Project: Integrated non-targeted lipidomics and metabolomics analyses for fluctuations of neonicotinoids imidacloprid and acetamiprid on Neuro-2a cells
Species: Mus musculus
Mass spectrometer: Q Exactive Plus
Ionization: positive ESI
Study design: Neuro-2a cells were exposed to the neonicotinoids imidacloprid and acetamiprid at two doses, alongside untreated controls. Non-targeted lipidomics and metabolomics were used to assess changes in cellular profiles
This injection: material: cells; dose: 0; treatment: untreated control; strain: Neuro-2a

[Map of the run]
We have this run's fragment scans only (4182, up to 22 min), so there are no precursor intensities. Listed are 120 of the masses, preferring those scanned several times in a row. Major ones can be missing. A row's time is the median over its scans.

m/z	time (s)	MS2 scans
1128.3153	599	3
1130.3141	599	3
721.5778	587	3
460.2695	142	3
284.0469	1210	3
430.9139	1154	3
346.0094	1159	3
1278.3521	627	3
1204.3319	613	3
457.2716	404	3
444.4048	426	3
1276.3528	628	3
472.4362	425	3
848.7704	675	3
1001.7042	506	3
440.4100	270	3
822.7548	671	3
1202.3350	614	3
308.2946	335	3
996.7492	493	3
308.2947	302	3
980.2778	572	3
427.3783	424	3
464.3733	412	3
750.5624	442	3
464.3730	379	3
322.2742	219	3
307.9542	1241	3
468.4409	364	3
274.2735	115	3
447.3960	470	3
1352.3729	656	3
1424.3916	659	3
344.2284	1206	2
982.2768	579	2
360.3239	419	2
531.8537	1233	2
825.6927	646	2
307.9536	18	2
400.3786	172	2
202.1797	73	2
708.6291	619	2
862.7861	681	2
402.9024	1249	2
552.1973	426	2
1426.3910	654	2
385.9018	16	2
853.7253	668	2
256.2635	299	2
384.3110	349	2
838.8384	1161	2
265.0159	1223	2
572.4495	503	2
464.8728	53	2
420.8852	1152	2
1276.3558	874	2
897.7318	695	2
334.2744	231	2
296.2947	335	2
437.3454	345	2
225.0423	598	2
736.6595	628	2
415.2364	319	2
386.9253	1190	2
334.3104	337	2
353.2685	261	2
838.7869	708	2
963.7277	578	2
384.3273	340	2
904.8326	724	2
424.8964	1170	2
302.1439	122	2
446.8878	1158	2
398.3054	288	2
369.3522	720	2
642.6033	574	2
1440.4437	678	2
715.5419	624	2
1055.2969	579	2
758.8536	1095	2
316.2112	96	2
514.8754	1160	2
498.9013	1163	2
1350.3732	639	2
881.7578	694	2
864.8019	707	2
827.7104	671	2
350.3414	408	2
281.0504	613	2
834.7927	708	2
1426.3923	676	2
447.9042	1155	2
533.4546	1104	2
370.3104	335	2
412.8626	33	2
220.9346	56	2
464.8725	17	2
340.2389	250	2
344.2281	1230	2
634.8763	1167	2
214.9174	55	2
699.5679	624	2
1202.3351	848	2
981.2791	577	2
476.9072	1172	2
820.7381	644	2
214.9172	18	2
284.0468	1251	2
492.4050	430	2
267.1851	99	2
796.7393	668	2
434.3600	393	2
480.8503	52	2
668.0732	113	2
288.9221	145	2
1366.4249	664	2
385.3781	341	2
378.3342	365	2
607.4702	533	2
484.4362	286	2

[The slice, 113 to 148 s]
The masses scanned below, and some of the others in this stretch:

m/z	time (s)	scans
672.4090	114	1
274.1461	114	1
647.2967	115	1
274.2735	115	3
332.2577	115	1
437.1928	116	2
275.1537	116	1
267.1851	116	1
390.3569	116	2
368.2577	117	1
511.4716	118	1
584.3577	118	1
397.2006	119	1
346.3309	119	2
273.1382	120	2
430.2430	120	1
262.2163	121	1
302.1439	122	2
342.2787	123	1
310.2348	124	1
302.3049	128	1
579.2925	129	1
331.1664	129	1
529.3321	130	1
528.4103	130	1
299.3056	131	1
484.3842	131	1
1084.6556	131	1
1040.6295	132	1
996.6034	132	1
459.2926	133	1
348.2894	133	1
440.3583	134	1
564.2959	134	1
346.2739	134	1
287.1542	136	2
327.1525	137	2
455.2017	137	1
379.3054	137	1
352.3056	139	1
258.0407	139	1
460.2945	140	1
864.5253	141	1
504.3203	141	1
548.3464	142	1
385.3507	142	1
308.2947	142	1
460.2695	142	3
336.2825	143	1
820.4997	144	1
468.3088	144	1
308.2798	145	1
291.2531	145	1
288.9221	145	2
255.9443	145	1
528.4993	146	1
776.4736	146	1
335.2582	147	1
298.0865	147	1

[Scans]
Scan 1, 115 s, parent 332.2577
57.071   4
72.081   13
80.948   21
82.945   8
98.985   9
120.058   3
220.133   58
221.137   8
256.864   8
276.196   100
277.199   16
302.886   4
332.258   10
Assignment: Fragment formulas: 276.196 C17H26NO2+, 220.133 C13H18NO2+, 72.081 C4H10N+. Likely formula C21H33NO2 ([M+H]+, ion C21H34NO2+).
Ranked candidates for C21H33NO2 [M+H]+: CC(C)(C)c1cc(CCC(=O)N2CCCC2)cc(C(C)(C)C)c1O 46% | CCC1COC(CCc2cc(C(C)(C)C)c(O)c(C(C)(C)C)c2)=N1 3% | not listed 51%

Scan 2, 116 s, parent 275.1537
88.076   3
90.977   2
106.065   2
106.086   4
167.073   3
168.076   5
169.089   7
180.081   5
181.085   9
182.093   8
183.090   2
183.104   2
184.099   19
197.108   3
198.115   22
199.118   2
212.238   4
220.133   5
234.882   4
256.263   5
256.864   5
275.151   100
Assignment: Peaks explained: 197.108 C13H13N2+, 180.081 C13H10N+. Likely formula C19H18N2 ([M+H]+, ion C19H19N2+). Class: Benzene and substituted derivatives.
Ranked candidates for C19H18N2 [M+H]+: PTPD, Cc1ccccc1Nc1ccc(Nc2ccccc2)cc1 21% | 4-N-(3-methylphenyl)-1-N-phenylbenzene-1,4-diamine, Cc1cccc(Nc2ccc(Nc3ccccc3)cc2)c1 12% | 4-N-(4-methylphenyl)-1-N-phenylbenzene-1,4-diamine, Cc1ccc(Nc2ccc(Nc3ccccc3)cc2)cc1 10% | not listed 57%

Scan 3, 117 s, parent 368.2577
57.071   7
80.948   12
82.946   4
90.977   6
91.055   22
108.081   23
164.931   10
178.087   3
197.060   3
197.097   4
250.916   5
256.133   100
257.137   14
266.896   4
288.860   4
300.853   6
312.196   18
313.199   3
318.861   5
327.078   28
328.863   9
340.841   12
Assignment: Mass differences fit C4H8 to 312.196. Likely formula C24H33NO2 ([M+H]+, ion C24H34NO2+).

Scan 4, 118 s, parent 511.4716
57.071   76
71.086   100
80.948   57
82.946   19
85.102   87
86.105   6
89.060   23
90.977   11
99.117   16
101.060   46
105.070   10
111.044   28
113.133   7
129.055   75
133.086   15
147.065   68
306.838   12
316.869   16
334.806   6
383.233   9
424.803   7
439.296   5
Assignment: Ion formula C32H63O4+; adduct and structure open. Class: Fatty Acyls. This scan alone may not settle the call.

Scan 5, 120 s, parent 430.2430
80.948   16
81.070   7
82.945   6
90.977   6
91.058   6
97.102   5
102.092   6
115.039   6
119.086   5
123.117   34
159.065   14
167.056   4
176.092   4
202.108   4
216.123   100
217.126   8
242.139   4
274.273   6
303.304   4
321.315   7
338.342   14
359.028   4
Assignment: Peaks explained: 216.123 C10H18NO4+, 159.065 C7H11O4+. [M+H]+ of C21H35NO8; a weak lead is COC(=O)CCC(=O)OCCN1C(C)(C)CC(OC(=O)CCC(=O)OC)CC1(C)C or something close to it.
Ranked candidates for C21H35NO8 [M+H]+: COC(=O)CCC(=O)OCCN1C(C)(C)CC(OC(=O)CCC(=O)OC)CC1(C)C 27% | CC1(C)CC(OC(=O)CCCC(=O)O)CC(C)(C)N1CCOC(=O)CCCC(=O)O (in silico) 6% | not listed 67%

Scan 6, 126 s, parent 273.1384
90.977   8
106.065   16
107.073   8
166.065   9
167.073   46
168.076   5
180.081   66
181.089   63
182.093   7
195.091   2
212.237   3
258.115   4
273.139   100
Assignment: Fragment formulas: 180.081 C13H10N+, 166.065 C12H8N+, 106.065 C7H8N+. Tentative composition C19H17N2+.
Ranked candidates for C19H16N2 [M+H]+: N-methyl-N-phenylcarbazol-9-amine, CN(c1ccccc1)n1c2ccccc2c2ccccc21 44% | not listed 56%

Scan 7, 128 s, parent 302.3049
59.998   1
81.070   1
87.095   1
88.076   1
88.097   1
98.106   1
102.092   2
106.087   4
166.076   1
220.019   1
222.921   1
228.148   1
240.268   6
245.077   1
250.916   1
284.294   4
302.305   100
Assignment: Ion formula C18H40NO2+; adduct and structure open.

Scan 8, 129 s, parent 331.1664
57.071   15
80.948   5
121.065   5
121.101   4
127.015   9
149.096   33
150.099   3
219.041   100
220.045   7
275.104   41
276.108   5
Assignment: Fragments: 275.104 C12H20O5P+, 219.041 C8H12O5P+, 149.096 C10H13O+, 57.071 C4H9+. Likely formula C16H27O5P ([M+H]+, ion C16H28O5P+). Class: Organic phosphoric acids and derivatives.
Ranked candidates for C16H27O5P [M+H]+: (3,5-ditert-butyl-4-hydroxyphenyl) dimethyl phosphate, COP(=O)(OC)Oc1cc(C(C)(C)C)c(O)c(C(C)(C)C)c1 50% | not listed 50%

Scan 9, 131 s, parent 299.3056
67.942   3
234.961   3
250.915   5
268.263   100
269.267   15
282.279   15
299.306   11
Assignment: Mass differences fit CH5N to 268.263. [M+H]+ of C18H38N2O; a weak lead is N-[3-(methylamino)propyl]tetradecanamide, CCCCCCCCCCCCCC(=O)NCCCNC or something close to it. This scan alone may not settle the call.

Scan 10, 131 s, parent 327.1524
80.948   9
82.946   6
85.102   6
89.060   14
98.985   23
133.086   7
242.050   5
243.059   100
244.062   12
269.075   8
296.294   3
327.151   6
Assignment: Small ions: 89.060 C4H9O2+, 85.102 C6H13+.

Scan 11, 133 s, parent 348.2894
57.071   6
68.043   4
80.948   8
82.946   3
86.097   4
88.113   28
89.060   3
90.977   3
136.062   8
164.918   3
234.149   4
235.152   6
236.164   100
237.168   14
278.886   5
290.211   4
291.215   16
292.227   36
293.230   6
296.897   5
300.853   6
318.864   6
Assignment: Fragment formulas: 292.227 C18H30NO2+, 236.164 C14H22NO2+, 88.113 C5H14N+, 57.071 C4H9+. Ion formula C22H38NO2+; adduct and structure open. Class: Benzene and substituted derivatives.

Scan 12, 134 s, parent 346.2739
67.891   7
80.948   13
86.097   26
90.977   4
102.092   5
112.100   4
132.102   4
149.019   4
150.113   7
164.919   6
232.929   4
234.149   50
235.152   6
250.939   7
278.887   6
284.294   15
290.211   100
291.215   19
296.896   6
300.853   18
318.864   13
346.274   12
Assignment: Fragment formulas: 290.211 C18H28NO2+, 234.149 C14H20NO2+, 102.092 C5H12NO+, 86.097 C5H12N+. Ion formula C22H36NO2+; adduct and structure open.

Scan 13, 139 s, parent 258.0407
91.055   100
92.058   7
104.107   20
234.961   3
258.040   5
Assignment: Unassigned.

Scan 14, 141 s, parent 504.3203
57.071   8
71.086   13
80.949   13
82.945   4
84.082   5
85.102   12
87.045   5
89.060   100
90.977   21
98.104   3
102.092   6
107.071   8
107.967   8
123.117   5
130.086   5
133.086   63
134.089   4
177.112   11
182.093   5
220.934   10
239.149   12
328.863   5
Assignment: Small ions: 107.071 C4H11O3+, 89.060 C4H9O2+, 85.102 C6H13+, 71.086 C5H11+, 57.071 C4H9+. Possible markers: 89.060 (polyethylene glycol unit).

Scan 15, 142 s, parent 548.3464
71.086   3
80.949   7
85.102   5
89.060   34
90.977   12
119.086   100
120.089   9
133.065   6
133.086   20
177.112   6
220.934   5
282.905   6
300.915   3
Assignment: Small ions: 119.086 C9H11+, 89.060 C4H9O2+, 85.102 C6H13+. Possible markers: 89.060 (polyethylene glycol unit).

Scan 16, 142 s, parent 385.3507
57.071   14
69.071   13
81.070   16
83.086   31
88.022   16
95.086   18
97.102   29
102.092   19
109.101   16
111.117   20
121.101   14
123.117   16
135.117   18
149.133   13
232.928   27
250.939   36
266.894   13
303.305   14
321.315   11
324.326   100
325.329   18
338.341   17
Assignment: Ion formula C23H46NO3+; adduct and structure open. The selected precursor is its M+1 isotope peak.

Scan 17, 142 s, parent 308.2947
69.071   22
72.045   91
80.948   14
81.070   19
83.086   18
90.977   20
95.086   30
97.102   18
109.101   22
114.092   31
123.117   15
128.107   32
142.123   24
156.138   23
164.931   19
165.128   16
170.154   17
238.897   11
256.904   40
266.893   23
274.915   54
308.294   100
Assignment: Fragment formulas: 156.138 C9H18NO+, 142.123 C8H16NO+, 128.107 C7H14NO+, 114.092 C6H12NO+, 95.086 C7H11+, 72.045 C3H6NO+. Tentative composition C20H38NO+.

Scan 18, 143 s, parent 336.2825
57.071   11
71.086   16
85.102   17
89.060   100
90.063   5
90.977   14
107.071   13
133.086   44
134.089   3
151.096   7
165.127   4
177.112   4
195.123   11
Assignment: [M+H]+ of C18H38O5; a weak lead is 2-[2-[2-(2-decoxyethoxy)ethoxy]ethoxy]ethanol, CCCCCCCCCCOCCOCCOCCOCCO or something close to it. Class: Organooxygen compounds. The selected precursor is its M+1 isotope peak.

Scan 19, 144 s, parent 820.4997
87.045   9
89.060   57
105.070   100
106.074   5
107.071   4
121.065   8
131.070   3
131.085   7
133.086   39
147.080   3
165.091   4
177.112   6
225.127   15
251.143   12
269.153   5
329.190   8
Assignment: Small ions: 131.085 C10H11+, 105.070 C8H9+, 89.060 C4H9O2+, 87.045 C4H7O2+. Possible markers: 89.060 (polyethylene glycol unit).

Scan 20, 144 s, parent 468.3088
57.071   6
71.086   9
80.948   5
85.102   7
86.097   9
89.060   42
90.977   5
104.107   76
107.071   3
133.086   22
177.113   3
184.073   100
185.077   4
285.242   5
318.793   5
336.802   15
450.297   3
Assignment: Assigned ions: 184.073 C5H15NO4P+, 133.086 C6H13O3+, 104.107 C5H14NO+, 89.060 C4H9O2+. Fragments are those of a lysophosphatidylcholine. Mass fits LPC 14:0, C22H46NO7P, as [M+H]+.

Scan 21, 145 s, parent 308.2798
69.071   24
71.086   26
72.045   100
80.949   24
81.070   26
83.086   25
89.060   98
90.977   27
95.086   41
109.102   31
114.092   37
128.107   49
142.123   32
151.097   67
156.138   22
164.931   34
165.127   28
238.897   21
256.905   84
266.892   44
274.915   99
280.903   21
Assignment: Tentative composition C16H38NO4+. This spectrum alone may not be enough to confirm it.

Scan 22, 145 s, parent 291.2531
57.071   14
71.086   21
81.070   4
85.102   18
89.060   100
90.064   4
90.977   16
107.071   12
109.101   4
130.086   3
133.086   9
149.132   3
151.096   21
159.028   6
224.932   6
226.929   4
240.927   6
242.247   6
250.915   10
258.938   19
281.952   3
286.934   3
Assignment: Fragment formulas: 151.096 C6H15O4+, 71.086 C5H11+. [M+H]+ of C16H34O4; a weak lead is 2-[2-(2-decoxyethoxy)ethoxy]ethanol, CCCCCCCCCCOCCOCCOCCO or something close to it. Class: Organooxygen compounds.

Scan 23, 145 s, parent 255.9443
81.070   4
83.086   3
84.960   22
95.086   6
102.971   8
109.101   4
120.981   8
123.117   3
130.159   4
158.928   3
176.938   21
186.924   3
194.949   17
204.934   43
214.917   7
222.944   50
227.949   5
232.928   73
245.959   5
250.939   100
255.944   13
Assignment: Reads as inorganic or metal-containing ion.

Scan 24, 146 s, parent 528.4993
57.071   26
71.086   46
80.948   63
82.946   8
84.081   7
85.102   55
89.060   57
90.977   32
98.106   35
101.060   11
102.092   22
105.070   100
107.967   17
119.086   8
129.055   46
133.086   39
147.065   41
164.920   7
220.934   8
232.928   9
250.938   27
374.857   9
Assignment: Tentative composition C32H66NO4+. This ion alone may not settle the call.

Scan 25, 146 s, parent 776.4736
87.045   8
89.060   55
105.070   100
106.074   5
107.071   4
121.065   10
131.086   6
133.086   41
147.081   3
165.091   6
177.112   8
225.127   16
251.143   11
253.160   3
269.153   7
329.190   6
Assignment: Small ions: 131.086 C10H11+, 121.065 C8H9O+, 105.070 C8H9+, 89.060 C4H9O2+, 87.045 C4H7O2+. Possible markers: 89.060 (polyethylene glycol unit).

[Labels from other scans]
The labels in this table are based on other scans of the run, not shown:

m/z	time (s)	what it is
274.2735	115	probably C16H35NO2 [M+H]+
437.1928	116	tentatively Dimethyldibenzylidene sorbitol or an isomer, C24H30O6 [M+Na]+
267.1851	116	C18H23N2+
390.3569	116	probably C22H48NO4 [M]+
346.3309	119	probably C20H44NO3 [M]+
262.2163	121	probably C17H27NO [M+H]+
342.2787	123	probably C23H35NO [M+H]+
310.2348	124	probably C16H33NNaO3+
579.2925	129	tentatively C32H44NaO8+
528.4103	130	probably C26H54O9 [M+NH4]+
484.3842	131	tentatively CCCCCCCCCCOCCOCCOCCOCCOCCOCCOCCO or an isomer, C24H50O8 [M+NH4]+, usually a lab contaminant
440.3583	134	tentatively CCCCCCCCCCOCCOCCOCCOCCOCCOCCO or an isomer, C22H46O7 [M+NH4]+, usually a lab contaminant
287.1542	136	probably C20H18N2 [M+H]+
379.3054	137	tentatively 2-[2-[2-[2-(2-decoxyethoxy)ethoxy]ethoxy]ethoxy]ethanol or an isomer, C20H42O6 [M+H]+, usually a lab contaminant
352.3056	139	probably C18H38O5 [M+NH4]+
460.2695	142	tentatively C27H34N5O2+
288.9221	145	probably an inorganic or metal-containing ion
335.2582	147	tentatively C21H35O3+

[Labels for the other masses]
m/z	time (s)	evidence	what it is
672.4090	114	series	likely a PEG-type polymer or detergent, one of a series 44.026 Da apart in neutral mass
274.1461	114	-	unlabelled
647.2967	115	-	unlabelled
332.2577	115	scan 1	probably C21H33NO2 [M+H]+
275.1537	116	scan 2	probably C19H18N2 [M+H]+
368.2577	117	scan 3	probably C24H33NO2 [M+H]+
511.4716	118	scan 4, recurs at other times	probably C32H63O4+ (perhaps background, or a peak's tail)
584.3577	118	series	likely a PEG-type polymer or detergent, one of a series 44.026 Da apart in neutral mass
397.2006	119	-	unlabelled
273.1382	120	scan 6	tentatively C19H17N2+
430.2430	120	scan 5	tentatively COC(=O)CCC(=O)OCCN1C(C)(C)CC(OC(=O)CCC(=O)OC)CC1(C)C or an isomer, C21H35NO8 [M+H]+, usually a lab contaminant
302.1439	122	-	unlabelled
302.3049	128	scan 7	C18H40NO2+
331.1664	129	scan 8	probably C16H27O5P [M+H]+
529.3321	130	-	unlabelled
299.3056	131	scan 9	tentatively N-[3-(methylamino)propyl]tetradecanamide or an isomer, C18H38N2O [M+H]+, usually a lab contaminant
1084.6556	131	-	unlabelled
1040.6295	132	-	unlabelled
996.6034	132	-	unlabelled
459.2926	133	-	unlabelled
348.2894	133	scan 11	C22H38NO2+
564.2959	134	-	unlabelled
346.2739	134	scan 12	C22H36NO2+
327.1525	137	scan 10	unlabelled
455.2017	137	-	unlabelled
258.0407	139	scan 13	unlabelled
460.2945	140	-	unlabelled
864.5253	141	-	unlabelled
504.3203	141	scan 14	unlabelled
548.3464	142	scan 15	unlabelled
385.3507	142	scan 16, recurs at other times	perhaps an isotope peak of C23H46NO3+ (perhaps background, or a peak's tail)
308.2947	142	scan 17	tentatively C20H38NO+
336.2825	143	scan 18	perhaps an isotope peak of C18H39O5+
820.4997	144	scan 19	unlabelled
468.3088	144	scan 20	LPC 14:0, C22H46NO7P [M+H]+
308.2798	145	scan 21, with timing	probably [M+NH4]+ of the molecule that gives 291.2531 (tentatively 2-[2-(2-decoxyethoxy)ethoxy]ethanol or an isomer), usually a lab contaminant
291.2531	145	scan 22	tentatively 2-[2-(2-decoxyethoxy)ethoxy]ethanol or an isomer, C16H34O4 [M+H]+, usually a lab contaminant
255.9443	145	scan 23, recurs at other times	probably an inorganic or metal-containing ion (perhaps background, or a peak's tail)
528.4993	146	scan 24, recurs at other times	tentatively C32H66NO4+ (perhaps background, or a peak's tail)
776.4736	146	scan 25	unlabelled
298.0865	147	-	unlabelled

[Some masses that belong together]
- At 145 s, 2 masses probably come from one molecule, tentatively 2-[2-(2-decoxyethoxy)ethoxy]ethanol or an isomer (C16H34O4), usually a lab contaminant: 291.2531 [M+H]+ and 308.2798 [M+NH4]+.